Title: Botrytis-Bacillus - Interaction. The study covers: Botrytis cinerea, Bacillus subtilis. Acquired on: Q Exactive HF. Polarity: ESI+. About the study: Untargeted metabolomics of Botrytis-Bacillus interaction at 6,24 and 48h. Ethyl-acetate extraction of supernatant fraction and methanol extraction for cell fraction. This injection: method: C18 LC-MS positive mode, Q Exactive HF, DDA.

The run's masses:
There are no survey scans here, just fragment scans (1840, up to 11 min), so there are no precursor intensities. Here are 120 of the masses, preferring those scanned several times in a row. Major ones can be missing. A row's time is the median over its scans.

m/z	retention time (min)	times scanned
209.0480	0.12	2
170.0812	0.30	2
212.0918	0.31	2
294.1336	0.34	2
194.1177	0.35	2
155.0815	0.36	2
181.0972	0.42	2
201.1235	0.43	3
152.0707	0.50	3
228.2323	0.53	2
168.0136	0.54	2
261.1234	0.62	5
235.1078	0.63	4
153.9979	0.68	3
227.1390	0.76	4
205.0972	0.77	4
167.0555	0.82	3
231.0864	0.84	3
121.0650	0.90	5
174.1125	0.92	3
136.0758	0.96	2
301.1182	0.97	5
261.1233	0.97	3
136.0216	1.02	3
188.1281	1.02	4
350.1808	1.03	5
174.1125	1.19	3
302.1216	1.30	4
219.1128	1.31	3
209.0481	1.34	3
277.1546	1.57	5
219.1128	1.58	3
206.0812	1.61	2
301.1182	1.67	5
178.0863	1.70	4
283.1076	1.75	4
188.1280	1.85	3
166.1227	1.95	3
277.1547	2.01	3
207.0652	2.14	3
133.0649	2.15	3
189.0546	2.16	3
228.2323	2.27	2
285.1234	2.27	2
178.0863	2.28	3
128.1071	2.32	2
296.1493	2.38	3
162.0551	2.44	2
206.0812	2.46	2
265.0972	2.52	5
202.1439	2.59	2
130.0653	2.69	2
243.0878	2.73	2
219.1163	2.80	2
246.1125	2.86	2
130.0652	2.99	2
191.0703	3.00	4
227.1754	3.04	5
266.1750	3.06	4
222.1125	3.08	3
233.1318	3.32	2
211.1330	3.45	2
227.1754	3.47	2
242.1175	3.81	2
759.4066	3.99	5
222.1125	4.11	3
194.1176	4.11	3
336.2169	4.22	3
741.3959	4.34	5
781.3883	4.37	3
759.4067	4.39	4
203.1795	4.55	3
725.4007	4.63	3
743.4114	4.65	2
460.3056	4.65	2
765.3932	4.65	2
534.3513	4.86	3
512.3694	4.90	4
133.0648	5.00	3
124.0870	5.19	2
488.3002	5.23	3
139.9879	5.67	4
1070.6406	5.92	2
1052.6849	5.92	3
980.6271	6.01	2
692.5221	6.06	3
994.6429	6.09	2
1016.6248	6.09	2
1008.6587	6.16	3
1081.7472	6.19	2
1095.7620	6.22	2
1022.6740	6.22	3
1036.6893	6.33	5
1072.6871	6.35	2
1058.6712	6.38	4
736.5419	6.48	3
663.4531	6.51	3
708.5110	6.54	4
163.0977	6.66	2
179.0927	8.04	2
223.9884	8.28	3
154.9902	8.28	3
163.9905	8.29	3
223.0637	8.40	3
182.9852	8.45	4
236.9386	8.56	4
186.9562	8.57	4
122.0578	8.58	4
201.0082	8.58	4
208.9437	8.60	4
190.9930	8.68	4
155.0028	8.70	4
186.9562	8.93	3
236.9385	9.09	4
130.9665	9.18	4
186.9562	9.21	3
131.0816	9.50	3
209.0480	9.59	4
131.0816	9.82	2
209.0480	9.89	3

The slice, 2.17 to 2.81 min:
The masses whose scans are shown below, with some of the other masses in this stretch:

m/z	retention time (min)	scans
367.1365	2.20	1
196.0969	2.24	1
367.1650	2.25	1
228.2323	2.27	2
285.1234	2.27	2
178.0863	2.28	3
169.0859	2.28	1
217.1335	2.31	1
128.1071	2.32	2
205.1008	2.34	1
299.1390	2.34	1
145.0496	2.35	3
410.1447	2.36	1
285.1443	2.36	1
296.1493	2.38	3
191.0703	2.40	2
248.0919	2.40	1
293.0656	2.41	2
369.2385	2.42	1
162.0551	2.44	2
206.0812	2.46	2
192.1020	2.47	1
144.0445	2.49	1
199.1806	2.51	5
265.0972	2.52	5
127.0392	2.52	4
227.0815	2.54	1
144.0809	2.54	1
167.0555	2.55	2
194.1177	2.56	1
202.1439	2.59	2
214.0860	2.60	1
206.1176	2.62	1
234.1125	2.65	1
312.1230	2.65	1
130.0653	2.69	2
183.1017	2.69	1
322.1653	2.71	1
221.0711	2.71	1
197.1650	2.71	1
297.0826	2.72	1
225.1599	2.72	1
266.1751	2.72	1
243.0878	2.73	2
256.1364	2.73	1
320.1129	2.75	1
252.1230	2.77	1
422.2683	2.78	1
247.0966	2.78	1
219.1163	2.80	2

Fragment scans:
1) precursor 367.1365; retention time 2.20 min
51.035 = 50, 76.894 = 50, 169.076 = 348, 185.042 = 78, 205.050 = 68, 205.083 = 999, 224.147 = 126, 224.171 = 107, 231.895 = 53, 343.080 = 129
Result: Best ion formula, uncertain: C16H24NaO8+. This scan alone may not settle the call. Estimated probability 0.80.
Fragment ions: 205.083 C10H14NaO3+; 185.042 C6H10NaO5+

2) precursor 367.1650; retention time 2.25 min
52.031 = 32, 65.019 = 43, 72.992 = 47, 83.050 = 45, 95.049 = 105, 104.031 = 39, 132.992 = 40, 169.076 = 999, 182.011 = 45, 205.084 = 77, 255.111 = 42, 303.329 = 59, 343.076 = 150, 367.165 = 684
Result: Best ion formula, uncertain: C21H23N2O4+. Estimated probability 0.55.
Fragment ions: 367.165 C21H23N2O4+ (precursor); 169.076 C11H9N2+; 95.049 C6H7O+; 83.050 C5H7O+; 72.992 C2HO3+

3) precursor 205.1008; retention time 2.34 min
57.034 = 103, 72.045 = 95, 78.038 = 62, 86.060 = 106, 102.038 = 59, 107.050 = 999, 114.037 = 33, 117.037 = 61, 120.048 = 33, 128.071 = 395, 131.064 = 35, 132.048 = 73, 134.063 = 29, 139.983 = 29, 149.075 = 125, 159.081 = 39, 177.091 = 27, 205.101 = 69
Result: Ion C8H17N2O2S+, likely [M+H]+ of C8H16N2O2S; structure open. This scan alone may not settle the call. Estimated probability 0.88.
Fragment ions: 205.101 C8H17N2O2S+ (precursor); 149.075 C5H13N2OS+ (C3H4O lost); 132.048 C5H10NOS+ (C3H7NO lost); 128.071 C6H10NO2+ (C2H7NS lost); 117.037 C5H9OS+ (C3H8N2O lost); 107.050 C7H7O+; 102.038 C4H8NS+; 86.060 C4H8NO+; 78.038 C2H8NS+; 72.045 C3H6NO+; 57.034 C3H5O+

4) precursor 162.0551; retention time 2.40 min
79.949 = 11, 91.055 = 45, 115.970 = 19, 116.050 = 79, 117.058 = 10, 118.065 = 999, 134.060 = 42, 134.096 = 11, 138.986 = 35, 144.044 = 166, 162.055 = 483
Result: Level 2: Indole-3-carboxylic acid | C9H7NO2 | [M+H]+ | O=C(O)c1c[nH]c2ccccc12.
Fragment ions: 162.055 C9H8NO2+ (precursor); 144.044 C9H6NO+ (H2O lost); 134.060 C8H8NO+ (CO lost); 118.065 C8H8N+ (CO2 lost); 116.050 C8H6N+ (CH2O2 lost); 91.055 C7H7+ (C2HNO2 lost)

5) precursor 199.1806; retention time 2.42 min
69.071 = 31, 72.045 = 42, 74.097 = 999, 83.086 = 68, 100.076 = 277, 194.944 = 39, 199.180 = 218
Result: Ion C11H23N2O+, likely [M+H]+ of C11H22N2O; structure open. Estimated probability 0.96. Class: Organic carbonic acids and derivatives.
Fragment ions: 199.180 C11H23N2O+ (precursor); 100.076 C5H10NO+ (C6H13N lost); 83.086 C6H11+; 74.097 C4H12N+; 72.045 C3H6NO+
Candidates for C11H22N2O [M+H]+, with the chance of each: 0.20 3-cyclohexyl-1,1-diethylurea, CCN(CC)C(=O)NC1CCCCC1; 0.80 none of these

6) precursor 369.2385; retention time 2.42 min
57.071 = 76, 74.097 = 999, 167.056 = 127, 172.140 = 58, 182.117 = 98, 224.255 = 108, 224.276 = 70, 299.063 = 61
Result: Ranked ion formulas (unconfirmed): C19H33N2O5+ 0.36. Fragments with one fitting formula: 74.097 C4H12N+, 57.071 C4H9+.

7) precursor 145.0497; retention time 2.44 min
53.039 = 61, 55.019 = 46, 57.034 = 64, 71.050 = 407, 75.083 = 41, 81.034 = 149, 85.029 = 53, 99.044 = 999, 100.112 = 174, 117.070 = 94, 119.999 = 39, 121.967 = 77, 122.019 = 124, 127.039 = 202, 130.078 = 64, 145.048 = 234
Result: Composition C6H9O4+; not identified further. Possibly formed in the source. Estimated probability 1.00.
Fragment ions: 145.048 C6H9O4+ (precursor); 127.039 C6H7O3+ (H2O lost); 99.044 C5H7O2+ (CH2O2 lost); 85.029 C4H5O2+ (C2H4O2 lost); 81.034 C5H5O+ (CH2O2 + H2O lost); 71.050 C4H7O+ (C2H2O3 lost); 57.034 C3H5O+ (C3H4O3 lost); 55.019 C3H3O+ (C3H6O3 lost); 53.039 C4H5+ (C2H4O4 lost)

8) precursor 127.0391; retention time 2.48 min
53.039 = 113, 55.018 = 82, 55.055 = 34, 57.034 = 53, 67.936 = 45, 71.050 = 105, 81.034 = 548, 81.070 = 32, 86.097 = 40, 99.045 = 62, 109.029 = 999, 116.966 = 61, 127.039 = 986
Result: Composition C6H7O3+; not identified further. Estimated probability 1.00.
Fragment ions: 127.039 C6H7O3+ (precursor); 109.029 C6H5O2+ (H2O lost); 99.045 C5H7O2+ (CO lost); 81.034 C5H5O+ (CH2O2 lost); 71.050 C4H7O+ (C2O2 lost); 57.034 C3H5O+ (C3H2O2 lost); 55.018 C3H3O+ (C3H4O2 lost); 53.039 C4H5+ (C2H2O3 lost)

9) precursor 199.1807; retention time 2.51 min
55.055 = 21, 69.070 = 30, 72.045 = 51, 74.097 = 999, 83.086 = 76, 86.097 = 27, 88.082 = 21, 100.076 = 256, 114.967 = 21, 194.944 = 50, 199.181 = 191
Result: Ion C11H23N2O+, likely [M+H]+ of C11H22N2O; structure open. Estimated probability 0.96.
Fragment ions: 199.181 C11H23N2O+ (precursor); 100.076 C5H10NO+ (C6H13N lost); 83.086 C6H11+; 74.097 C4H12N+; 72.045 C3H6NO+
Candidates for C11H22N2O [M+H]+, with the chance of each: 0.20 3-cyclohexyl-1,1-diethylurea, CCN(CC)C(=O)NC1CCCCC1; 0.80 none of these

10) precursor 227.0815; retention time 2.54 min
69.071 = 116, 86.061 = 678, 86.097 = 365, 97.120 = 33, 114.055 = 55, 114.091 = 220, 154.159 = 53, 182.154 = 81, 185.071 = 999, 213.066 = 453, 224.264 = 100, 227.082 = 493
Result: Ion C13H11N2O2+, likely [M+H]+ of C13H10N2O2; structure open.

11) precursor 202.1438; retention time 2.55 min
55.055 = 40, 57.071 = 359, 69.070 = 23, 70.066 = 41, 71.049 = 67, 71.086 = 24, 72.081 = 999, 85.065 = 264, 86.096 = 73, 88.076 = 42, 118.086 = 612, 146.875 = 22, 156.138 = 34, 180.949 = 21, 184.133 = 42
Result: Ion C10H20NO3+, likely [M+H]+ of C10H19NO3; structure open. Estimated probability 0.98.
Fragment ions: 184.133 C10H18NO2+ (H2O lost); 118.086 C5H12NO2+ (C5H8O lost); 88.076 C4H10NO+; 86.096 C5H12N+; 85.065 C5H9O+; 72.081 C4H10N+; 71.049 C4H7O+; 70.066 C4H8N+; 57.071 C4H9+; 55.055 C4H7+
Candidates for C10H19NO3 [M+H]+, with the chance of each: 0.07 3-methyl-2-(2-methylbutanoylamino)butanoic acid, CCC(C)C(=O)NC(C(=O)O)C(C)C (in silico); 0.04 CC(C)CC(=O)NC(C(=O)O)C(C)C; 0.89 none of these

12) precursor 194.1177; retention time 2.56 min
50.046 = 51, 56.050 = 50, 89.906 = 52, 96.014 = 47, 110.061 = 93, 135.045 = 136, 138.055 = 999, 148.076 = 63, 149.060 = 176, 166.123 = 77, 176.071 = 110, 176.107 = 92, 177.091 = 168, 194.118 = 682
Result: Composition C11H16NO2+; not identified further. Estimated probability 1.00.
Fragment ions: 194.118 C11H16NO2+ (precursor); 177.091 C11H13O2+ (NH3 lost); 176.107 C11H14NO+ (H2O lost); 166.123 C10H16NO+ (CO lost); 149.060 C9H9O2+ (C2H7N lost); 148.076 C9H10NO+ (C2H6O lost); 138.055 C7H8NO2+ (C4H8 lost); 135.045 C8H7O2+ (C3H9N lost); 110.061 C6H8NO+ (C5H8O lost); 56.050 C3H6N+

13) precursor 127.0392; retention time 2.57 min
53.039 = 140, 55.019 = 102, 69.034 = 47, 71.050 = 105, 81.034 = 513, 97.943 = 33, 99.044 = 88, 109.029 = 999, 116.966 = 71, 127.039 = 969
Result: Composition C6H7O3+; not identified further. Estimated probability 1.00.
Fragment ions: 127.039 C6H7O3+ (precursor); 109.029 C6H5O2+ (H2O lost); 99.044 C5H7O2+ (CO lost); 81.034 C5H5O+ (CH2O2 lost); 71.050 C4H7O+ (C2O2 lost); 69.034 C4H5O+ (C2H2O2 lost); 55.019 C3H3O+ (C3H4O2 lost); 53.039 C4H5+ (C2H2O3 lost)

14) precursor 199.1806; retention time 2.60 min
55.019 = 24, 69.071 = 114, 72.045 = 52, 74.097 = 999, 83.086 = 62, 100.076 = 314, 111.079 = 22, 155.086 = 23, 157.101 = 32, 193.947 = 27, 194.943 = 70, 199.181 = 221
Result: Ion C11H23N2O+, likely [M+H]+ of C11H22N2O; structure open. Estimated probability 0.95.
Fragment ions: 199.181 C11H23N2O+ (precursor); 100.076 C5H10NO+ (C6H13N lost); 83.086 C6H11+; 74.097 C4H12N+; 72.045 C3H6NO+; 69.071 C5H9+
Candidates for C11H22N2O [M+H]+, with the chance of each: 0.20 3-cyclohexyl-1,1-diethylurea, CCN(CC)C(=O)NC1CCCCC1; 0.80 none of these

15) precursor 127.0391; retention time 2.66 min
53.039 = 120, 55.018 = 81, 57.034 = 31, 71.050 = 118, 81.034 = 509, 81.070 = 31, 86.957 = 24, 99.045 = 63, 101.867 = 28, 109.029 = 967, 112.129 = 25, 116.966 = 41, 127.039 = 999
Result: Composition C6H7O3+; not identified further. Estimated probability 1.00.
Fragment ions: 127.039 C6H7O3+ (precursor); 109.029 C6H5O2+ (H2O lost); 99.045 C5H7O2+ (CO lost); 81.034 C5H5O+ (CH2O2 lost); 71.050 C4H7O+ (C2O2 lost); 55.018 C3H3O+ (C3H4O2 lost); 53.039 C4H5+ (C2H2O3 lost)

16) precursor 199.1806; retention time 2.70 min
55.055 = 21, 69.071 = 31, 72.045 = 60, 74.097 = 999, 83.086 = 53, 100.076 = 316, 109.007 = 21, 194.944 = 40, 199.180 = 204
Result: Ion C11H23N2O+, likely [M+H]+ of C11H22N2O; structure open. Estimated probability 0.96.
Fragment ions: 199.180 C11H23N2O+ (precursor); 100.076 C5H10NO+ (C6H13N lost); 83.086 C6H11+; 74.097 C4H12N+; 72.045 C3H6NO+
Candidates for C11H22N2O [M+H]+, with the chance of each: 0.20 3-cyclohexyl-1,1-diethylurea, CCN(CC)C(=O)NC1CCCCC1; 0.80 none of these

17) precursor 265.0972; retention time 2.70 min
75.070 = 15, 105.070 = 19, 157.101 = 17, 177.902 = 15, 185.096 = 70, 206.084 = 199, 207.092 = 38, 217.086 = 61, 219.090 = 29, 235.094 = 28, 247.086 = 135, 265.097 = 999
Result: Ion C16H13N2O2+, likely [M+H]+ of C16H12N2O2; structure open. Estimated probability 0.77.
Fragment ions: 265.097 C16H13N2O2+ (precursor); 247.086 C16H11N2O+ (H2O lost); 207.092 C14H11N2+ (C2H2O2 lost); 206.084 C14H10N2+•; 105.070 C8H9+
Candidates for C16H12N2O2 [M+H]+, with the chance of each: 0.25 [2-(9H-pyrido[3,4-b]indol-1-yl)furan-3-yl]methanol, OCc1ccoc1-c1nccc2c1[nH]c1ccccc12; 0.17 Perlolyrine, OCc1ccc(-c2nccc3c2[nH]c2ccccc23)o1; 0.08 OCc1ccc(-c2nccc3[nH]c4ccccc4c23)o1; 0.03 [1-(furan-3-yl)-9H-pyrido[3,4-b]indol-6-yl]methanol, OCc1ccc2[nH]c3c(-c4ccoc4)nccc3c2c1; 0.47 none of these

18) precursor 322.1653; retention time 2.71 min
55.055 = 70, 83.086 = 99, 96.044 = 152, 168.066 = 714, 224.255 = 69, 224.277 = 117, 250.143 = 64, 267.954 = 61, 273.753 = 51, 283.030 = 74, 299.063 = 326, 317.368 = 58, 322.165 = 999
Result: Fragments with one fitting formula: 168.066 C8H10NO3+, 96.044 C5H6NO+, 83.086 C6H11+, 55.055 C4H7+.

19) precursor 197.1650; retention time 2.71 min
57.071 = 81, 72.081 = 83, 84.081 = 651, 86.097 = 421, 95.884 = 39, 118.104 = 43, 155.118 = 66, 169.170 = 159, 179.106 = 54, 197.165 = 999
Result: Composition C11H21N2O+; not identified further. Estimated probability 1.00.
Fragment ions: 197.165 C11H21N2O+ (precursor); 169.170 C10H21N2+ (CO lost); 155.118 C8H15N2O+ (C3H6 lost); 86.097 C5H12N+; 84.081 C5H10N+; 72.081 C4H10N+; 57.071 C4H9+

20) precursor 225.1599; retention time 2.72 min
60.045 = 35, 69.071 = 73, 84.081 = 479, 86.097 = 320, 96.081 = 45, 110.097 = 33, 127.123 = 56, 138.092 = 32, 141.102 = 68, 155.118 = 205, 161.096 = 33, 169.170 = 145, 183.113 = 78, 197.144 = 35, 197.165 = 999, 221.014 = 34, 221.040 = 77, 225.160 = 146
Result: Composition C12H21N2O2+; not identified further. Estimated probability 0.99.
Fragment ions: 225.160 C12H21N2O2+ (precursor); 197.165 C11H21N2O+ (CO lost); 183.113 C9H15N2O2+ (C3H6 lost); 169.170 C10H21N2+ (C2O2 lost); 155.118 C8H15N2O+ (C4H6O lost); 141.102 C7H13N2O+ (C5H8O lost); 127.123 C7H15N2+ (C5H6O2 lost); 96.081 C6H10N+; 86.097 C5H12N+; 84.081 C5H10N+; 69.071 C5H9+

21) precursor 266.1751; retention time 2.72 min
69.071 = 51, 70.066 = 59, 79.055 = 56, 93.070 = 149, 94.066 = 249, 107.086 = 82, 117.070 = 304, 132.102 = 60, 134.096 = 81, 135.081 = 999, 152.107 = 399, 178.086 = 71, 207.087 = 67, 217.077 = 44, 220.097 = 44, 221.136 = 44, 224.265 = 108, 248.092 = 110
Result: Composition C15H24NO3+; not identified further. Estimated probability 1.00.
Fragment ions: 178.086 C10H12NO2+ (C5H12O lost); 152.107 C9H14NO+; 135.081 C9H11O+; 134.096 C9H12N+; 132.102 C6H14NO2+; 117.070 C9H9+; 107.086 C8H11+; 94.066 C6H8N+; 93.070 C7H9+; 79.055 C6H7+; 70.066 C4H8N+; 69.071 C5H9+

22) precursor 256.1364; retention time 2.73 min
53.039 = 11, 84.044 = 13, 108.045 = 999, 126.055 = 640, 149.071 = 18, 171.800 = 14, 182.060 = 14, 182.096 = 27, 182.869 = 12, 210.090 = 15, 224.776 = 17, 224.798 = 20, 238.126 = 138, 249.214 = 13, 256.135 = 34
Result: Formula only (level 4): C13H21NO2S, [M+H]+.
Fragment ions: 256.135 C13H22NO2S+ (precursor); 238.126 C13H20NOS+ (H2O lost); 126.055 C6H8NO2+; 108.045 C6H6NO+

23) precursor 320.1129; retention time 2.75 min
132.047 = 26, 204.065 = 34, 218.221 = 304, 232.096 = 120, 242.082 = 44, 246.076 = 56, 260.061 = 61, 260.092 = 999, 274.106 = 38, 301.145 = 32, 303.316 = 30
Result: Ion C16H18NO6+, likely [M+H]+ of C16H17NO6; structure open. Estimated probability 0.94.
Fragment ions: 260.092 C14H14NO4+ (C2H4O2 lost); 246.076 C13H12NO4+ (C3H6O2 lost); 242.082 C14H12NO3+ (C2H6O3 lost); 232.096 C13H14NO3+ (C3H4O3 lost)
Candidates for C16H17NO6 [M+H]+, with the chance of each: 0.10 COC1=CC(=O)c2c(c(COC(C)=O)c3n2CCCC3O)C1=O; 0.90 none of these

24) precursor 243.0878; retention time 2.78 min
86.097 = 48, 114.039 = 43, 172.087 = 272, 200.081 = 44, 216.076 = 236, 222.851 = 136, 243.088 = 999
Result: [M+H]+ of C12H10N4O2: lumichrome, Cc1cc2nc3[nH]c(=O)[nH]c(=O)c3nc2cc1C. Estimated probability 0.90. Class: Pteridines and derivatives.
Fragment ions: 243.088 C12H11N4O2+ (precursor); 216.076 C11H10N3O2+ (HCN lost); 200.081 C11H10N3O+ (HNCO lost); 172.087 C10H10N3+ (C2HNO2 lost)
Candidates for C12H10N4O2 [M+H]+, with the chance of each: 0.90 lumichrome, Cc1cc2nc3[nH]c(=O)[nH]c(=O)c3nc2cc1C; 0.10 none of these

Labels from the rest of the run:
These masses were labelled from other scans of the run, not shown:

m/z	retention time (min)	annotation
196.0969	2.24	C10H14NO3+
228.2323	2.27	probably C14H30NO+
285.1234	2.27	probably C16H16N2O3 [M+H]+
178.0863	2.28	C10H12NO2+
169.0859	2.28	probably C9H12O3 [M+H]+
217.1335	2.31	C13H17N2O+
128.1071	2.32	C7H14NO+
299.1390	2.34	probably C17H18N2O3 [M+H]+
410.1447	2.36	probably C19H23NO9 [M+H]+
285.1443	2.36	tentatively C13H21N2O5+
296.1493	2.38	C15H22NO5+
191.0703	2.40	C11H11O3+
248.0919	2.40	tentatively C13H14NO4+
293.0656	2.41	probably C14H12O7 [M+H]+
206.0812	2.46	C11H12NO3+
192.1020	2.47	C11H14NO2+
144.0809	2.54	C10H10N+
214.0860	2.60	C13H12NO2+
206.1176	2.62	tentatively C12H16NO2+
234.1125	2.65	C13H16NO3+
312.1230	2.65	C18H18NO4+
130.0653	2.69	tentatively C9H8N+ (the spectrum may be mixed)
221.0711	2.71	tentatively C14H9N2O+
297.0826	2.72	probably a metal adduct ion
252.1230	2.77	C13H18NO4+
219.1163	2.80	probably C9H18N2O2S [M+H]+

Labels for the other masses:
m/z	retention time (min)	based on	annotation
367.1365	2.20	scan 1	tentatively C16H24NaO8+
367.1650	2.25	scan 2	tentatively C21H23N2O4+
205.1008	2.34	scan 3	probably C8H16N2O2S [M+H]+
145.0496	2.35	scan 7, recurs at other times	C6H9O4+ (perhaps background, or a peak's tail)
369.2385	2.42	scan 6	unknown
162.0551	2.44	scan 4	putatively Indole-3-carboxylic acid, C9H7NO2 [M+H]+
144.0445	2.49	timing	probably [M+H-H2O]+ of the molecule that gives 162.0551 (putatively Indole-3-carboxylic acid)
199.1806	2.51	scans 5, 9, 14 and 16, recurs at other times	probably C11H22N2O [M+H]+ (perhaps background, or a peak's tail)
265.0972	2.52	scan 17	probably C16H12N2O2 [M+H]+
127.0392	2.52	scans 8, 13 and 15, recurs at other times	C6H7O3+ (perhaps background, or a peak's tail)
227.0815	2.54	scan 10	probably C13H10N2O2 [M+H]+
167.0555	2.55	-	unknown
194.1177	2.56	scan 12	C11H16NO2+
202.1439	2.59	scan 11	probably C10H19NO3 [M+H]+
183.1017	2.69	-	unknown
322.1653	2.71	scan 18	unknown
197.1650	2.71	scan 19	C11H21N2O+
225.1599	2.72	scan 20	C12H21N2O2+
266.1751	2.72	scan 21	C15H24NO3+
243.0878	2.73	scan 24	lumichrome, C12H10N4O2 [M+H]+
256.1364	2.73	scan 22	probably C13H21NO2S [M+H]+
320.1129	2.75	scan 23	probably C16H17NO6 [M+H]+
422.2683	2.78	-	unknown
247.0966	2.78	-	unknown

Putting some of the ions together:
- At 2.44 min, 2 masses probably come from one molecule, putatively Indole-3-carboxylic acid (C9H7NO2): 162.0551 [M+H]+ and 144.0445 [M+H-H2O]+.